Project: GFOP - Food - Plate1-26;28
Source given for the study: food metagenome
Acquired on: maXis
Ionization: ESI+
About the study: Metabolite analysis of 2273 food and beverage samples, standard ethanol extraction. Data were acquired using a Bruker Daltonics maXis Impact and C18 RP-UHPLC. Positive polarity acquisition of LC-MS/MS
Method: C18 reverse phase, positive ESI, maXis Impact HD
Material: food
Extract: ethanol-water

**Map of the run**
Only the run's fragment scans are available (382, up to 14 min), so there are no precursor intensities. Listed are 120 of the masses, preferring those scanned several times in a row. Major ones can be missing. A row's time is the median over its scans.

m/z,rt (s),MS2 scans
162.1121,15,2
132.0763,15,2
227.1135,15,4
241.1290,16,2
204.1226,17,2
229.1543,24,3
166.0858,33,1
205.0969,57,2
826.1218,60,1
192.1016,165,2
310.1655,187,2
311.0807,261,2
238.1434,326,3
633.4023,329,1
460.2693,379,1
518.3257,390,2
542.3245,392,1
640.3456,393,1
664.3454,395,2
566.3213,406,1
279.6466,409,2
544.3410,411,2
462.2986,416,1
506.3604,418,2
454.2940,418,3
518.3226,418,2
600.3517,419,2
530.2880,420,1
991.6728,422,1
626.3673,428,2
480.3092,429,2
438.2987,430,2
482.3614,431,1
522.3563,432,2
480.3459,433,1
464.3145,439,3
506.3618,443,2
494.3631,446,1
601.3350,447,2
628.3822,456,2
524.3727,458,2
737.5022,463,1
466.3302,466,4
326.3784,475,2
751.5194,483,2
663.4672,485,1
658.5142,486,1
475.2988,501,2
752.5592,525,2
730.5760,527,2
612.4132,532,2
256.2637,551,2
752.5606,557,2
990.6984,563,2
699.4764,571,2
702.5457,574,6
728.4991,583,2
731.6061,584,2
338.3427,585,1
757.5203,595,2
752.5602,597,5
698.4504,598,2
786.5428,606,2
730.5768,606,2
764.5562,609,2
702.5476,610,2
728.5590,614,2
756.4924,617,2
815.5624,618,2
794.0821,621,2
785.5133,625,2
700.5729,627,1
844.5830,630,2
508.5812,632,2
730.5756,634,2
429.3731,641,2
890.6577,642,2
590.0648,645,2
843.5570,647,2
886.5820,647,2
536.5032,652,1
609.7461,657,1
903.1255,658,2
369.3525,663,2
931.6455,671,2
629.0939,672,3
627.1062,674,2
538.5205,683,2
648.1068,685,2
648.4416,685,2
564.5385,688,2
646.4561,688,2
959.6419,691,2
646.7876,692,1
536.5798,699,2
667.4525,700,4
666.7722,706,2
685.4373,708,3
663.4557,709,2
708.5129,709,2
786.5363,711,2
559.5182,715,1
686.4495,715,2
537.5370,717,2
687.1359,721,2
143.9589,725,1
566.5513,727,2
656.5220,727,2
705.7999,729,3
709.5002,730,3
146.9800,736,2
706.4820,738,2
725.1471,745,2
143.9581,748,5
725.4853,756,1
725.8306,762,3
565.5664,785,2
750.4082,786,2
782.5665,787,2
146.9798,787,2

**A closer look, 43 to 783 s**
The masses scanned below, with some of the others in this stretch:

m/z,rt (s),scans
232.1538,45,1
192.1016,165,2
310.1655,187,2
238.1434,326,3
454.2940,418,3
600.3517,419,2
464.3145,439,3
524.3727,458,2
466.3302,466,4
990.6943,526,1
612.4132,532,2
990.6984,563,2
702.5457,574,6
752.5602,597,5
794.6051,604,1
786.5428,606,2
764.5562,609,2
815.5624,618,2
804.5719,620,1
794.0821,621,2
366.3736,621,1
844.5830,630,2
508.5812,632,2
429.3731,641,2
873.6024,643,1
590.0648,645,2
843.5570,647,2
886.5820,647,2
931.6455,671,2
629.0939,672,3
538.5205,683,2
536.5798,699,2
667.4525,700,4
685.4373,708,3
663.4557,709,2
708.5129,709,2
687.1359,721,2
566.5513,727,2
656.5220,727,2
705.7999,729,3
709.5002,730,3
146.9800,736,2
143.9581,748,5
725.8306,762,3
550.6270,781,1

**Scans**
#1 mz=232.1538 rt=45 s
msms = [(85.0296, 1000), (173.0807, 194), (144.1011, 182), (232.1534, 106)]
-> Tentative composition C11H22NO4+. A better scan would help confirm this.

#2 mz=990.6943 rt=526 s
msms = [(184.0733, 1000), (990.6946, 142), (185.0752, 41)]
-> Probably PC 52:12, C60H96NO8P, as [M+H]+. Estimated probability 0.85.
Peak assignments: m/z 184.0733 C5H15NO4P+ | m/z 990.6946 precursor

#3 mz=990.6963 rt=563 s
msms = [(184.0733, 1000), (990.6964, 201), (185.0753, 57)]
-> Probably PC 52:12, C60H96NO8P, as [M+H]+. Estimated probability 0.84.
Peak assignments: m/z 184.0733 C5H15NO4P+ | m/z 990.6964 precursor

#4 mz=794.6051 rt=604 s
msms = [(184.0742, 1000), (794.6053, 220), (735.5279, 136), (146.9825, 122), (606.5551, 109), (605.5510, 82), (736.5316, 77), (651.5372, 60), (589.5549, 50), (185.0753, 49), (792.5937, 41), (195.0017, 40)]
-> Probably PC O-38:5, C46H84NO7P, as [M+H]+. A better scan would help confirm this. Estimated probability 0.78.
Peak assignments: m/z 589.5549 C39H73O3+ | m/z 605.5510 C39H73O4+ loss of C7H12NO3P | m/z 606.5551 C35H77NO4P+ loss of C11H8O3 | m/z 651.5372 C43H71O4+ | m/z 735.5279 C43H76O7P+ loss of C3H9N | m/z 736.5316 C42H75NO7P+ loss of C4H10 | m/z 794.6053 precursor

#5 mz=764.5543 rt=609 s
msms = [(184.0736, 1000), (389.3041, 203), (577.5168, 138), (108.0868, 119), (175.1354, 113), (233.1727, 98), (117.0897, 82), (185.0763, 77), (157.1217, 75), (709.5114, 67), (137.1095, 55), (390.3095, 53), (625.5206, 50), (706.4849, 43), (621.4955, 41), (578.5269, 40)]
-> C44H79NO7P+; most likely C44H78NO7P as [M+H]+. No structure assigned. A better scan would help confirm this. Estimated probability 0.81.
Peak assignments: m/z 117.0897 C6H13O2+ | m/z 157.1217 C9H17O2+ | m/z 175.1354 C12H17N+• | m/z 184.0736 C5H15NO4P+ | m/z 233.1727 C12H25O4+ | m/z 389.3041 C25H41O3+ | m/z 577.5168 C37H69O4+ loss of C7H10NO3P | m/z 625.5206 C41H69O4+ loss of C3H10NO3P | m/z 709.5114 C41H74O7P+ loss of C3H5N

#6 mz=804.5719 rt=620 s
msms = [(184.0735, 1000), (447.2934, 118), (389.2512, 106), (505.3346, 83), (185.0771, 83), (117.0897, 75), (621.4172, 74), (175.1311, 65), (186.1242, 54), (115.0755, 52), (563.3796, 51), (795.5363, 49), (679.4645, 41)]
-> Tentative composition C43H83NO10P+. A better scan would help confirm this. Estimated probability 0.63.
Peak assignments: m/z 115.0755 C6H11O2+ | m/z 117.0897 C6H13O2+ | m/z 184.0735 C5H15NO4P+ | m/z 389.2512 C20H37O7+

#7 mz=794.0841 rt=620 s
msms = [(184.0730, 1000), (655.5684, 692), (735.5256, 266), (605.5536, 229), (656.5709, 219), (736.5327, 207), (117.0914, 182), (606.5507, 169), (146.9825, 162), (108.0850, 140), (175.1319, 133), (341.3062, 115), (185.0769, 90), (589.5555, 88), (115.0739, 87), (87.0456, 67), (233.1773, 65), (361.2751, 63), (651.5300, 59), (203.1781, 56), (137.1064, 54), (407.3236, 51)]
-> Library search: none. No formula scored well. Low-mass fragments fit 117.0914 C6H13O2+.

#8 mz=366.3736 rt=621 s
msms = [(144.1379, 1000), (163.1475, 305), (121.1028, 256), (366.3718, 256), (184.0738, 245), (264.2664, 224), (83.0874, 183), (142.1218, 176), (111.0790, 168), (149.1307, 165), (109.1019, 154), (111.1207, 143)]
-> Tentative composition C24H48NO+. Estimated probability 0.72.
Peak assignments: m/z 109.1019 C8H13+ | m/z 142.1218 C8H16NO+ | m/z 144.1379 C8H18NO+ | m/z 163.1475 C12H19+ | m/z 264.2664 C18H34N+ loss of C6H14O | m/z 366.3718 precursor

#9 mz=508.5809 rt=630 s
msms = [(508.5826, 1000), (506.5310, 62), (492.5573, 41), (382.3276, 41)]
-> Tentative composition C35H74N+. A better scan would help confirm this.

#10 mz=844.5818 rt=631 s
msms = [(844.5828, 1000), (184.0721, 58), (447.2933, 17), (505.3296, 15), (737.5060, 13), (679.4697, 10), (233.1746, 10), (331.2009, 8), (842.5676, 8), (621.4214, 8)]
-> Tentative composition C47H84NNaO8P+. Another ion of the same compound would help confirm this. Estimated probability 0.89.
Peak assignments: m/z 233.1746 C12H25O4+ | m/z 621.4214 C34H63NaO6P+ | m/z 844.5828 precursor

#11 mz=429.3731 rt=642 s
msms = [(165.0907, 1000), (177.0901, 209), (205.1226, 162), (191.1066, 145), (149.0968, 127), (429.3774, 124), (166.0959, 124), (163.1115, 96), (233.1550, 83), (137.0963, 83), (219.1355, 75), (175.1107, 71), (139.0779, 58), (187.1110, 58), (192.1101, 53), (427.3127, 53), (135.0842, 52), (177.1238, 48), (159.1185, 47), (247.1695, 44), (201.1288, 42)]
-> C29H49O2+; most likely C29H48O2 as [M+H]+. No structure assigned. Estimated probability 0.72. Likely class: Prenol lipids.
Peak assignments: m/z 137.0963 C9H13O+ | m/z 149.0968 C10H13O+ | m/z 163.1115 C11H15O+ | m/z 165.0907 C10H13O2+ | m/z 175.1107 C12H15O+ | m/z 177.0901 C11H13O2+ | m/z 187.1110 C13H15O+ | m/z 191.1066 C12H15O2+ | m/z 205.1226 C13H17O2+ | m/z 247.1695 C16H23O2+ loss of C13H26

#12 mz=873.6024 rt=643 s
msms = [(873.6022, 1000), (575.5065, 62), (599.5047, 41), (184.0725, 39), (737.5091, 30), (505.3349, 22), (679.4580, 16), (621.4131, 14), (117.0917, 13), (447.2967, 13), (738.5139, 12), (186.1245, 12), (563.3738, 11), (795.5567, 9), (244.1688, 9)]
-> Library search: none. No formula scored well. Losses from the precursor: C6H6 to 795.5567. Low-mass fragments fit 117.0917 C6H13O2+.

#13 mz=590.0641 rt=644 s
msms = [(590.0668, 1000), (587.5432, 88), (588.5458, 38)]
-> Reads as inorganic or metal-containing ion. A better scan would help confirm this. Estimated probability 0.78.

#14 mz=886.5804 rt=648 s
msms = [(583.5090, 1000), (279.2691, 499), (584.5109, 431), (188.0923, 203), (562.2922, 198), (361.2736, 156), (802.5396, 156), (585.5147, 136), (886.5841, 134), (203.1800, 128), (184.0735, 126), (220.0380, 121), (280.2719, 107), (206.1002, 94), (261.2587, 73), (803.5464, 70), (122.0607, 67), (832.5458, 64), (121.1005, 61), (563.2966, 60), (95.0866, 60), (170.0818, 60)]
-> [M+H]+ of C47H84NO12P; a weak lead is CCCCCC=CCC=CCC=CCC=CCCCC(=O)OC(COC=CCCCCCCCCCCCCCC)COP(=O)(O)OCCNCC1(O)OCC(O)C(O)C1O or something close to it. Estimated probability 0.67. Likely class: Glycerophospholipids.
Peak assignments: m/z 121.1005 C9H13+ | m/z 122.0607 C7H8NO+ | m/z 170.0818 C8H12NO3+ | m/z 184.0735 C5H15NO4P+ | m/z 188.0923 C8H14NO4+ | m/z 203.1800 C15H23+ | m/z 261.2587 C19H33+ | m/z 279.2691 C19H35O+ | m/z 361.2736 C23H37O3+ | m/z 562.2922 C27H47O10P+• | m/z 583.5090 C39H67O3+ | m/z 803.5464 C43H80O11P+ loss of C4H5NO | m/z 832.5458 C47H79NO9P+ loss of 3 H2O | m/z 886.5841 precursor

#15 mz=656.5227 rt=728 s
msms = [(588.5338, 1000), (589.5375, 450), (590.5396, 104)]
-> Reads as inorganic or metal-containing ion. Estimated probability 0.80.

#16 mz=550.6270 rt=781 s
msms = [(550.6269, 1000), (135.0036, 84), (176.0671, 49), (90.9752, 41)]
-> Tentative composition C38H80N+.

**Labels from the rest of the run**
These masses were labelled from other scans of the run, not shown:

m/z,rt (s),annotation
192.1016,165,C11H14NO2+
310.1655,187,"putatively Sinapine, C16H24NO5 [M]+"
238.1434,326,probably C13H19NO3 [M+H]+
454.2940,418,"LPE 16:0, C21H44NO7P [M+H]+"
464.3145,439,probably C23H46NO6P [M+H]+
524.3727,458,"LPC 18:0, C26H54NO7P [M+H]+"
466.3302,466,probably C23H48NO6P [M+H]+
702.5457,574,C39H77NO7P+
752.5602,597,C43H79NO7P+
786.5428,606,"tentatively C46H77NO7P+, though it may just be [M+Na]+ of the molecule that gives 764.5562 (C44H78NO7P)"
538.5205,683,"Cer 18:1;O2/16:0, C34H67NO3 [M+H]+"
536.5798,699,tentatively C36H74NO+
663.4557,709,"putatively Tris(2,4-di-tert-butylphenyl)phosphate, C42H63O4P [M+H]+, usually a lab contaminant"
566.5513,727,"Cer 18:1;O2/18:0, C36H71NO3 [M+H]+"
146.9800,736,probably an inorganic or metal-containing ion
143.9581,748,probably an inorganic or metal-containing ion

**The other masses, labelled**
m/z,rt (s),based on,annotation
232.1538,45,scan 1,tentatively C11H22NO4+
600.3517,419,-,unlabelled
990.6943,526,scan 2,"likely PC 52:12, C60H96NO8P [M+H]+"
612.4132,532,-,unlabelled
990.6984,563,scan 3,"likely PC 52:12, C60H96NO8P [M+H]+"
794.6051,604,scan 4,"likely PC O-38:5, C46H84NO7P [M+H]+"
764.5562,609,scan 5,probably C44H78NO7P [M+H]+
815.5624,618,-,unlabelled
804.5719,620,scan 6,tentatively C43H83NO10P+
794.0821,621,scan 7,unlabelled
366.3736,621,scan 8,tentatively C24H48NO+
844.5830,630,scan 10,tentatively C47H84NNaO8P+
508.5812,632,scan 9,tentatively C35H74N+
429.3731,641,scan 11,probably C29H48O2 [M+H]+
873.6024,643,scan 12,unlabelled
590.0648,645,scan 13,probably an inorganic or metal-containing ion
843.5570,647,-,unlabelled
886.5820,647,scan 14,"tentatively CCCCCC=CCC=CCC=CCC=CCCCC(=O)OC(COC=CCCCCCCCCCCCCCC)COP(=O)(O)OCCNCC1(O)OCC(O)C(O)C1O or an isomer, C47H84NO12P [M+H]+"
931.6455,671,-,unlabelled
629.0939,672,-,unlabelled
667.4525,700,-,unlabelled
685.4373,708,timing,"probably [M+Na]+ of the molecule that gives 663.4557 (putatively Tris(2,4-di-tert-butylphenyl)phosphate), usually a lab contaminant"
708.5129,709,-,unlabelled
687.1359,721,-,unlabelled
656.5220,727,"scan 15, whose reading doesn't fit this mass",unlabelled
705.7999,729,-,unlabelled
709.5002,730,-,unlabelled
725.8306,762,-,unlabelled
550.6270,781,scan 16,tentatively C38H80N+

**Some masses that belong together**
- At 709 s, 2 masses probably come from one molecule, putatively Tris(2,4-di-tert-butylphenyl)phosphate (C42H63O4P), usually a lab contaminant: 663.4557 [M+H]+ and 685.4373 [M+Na]+.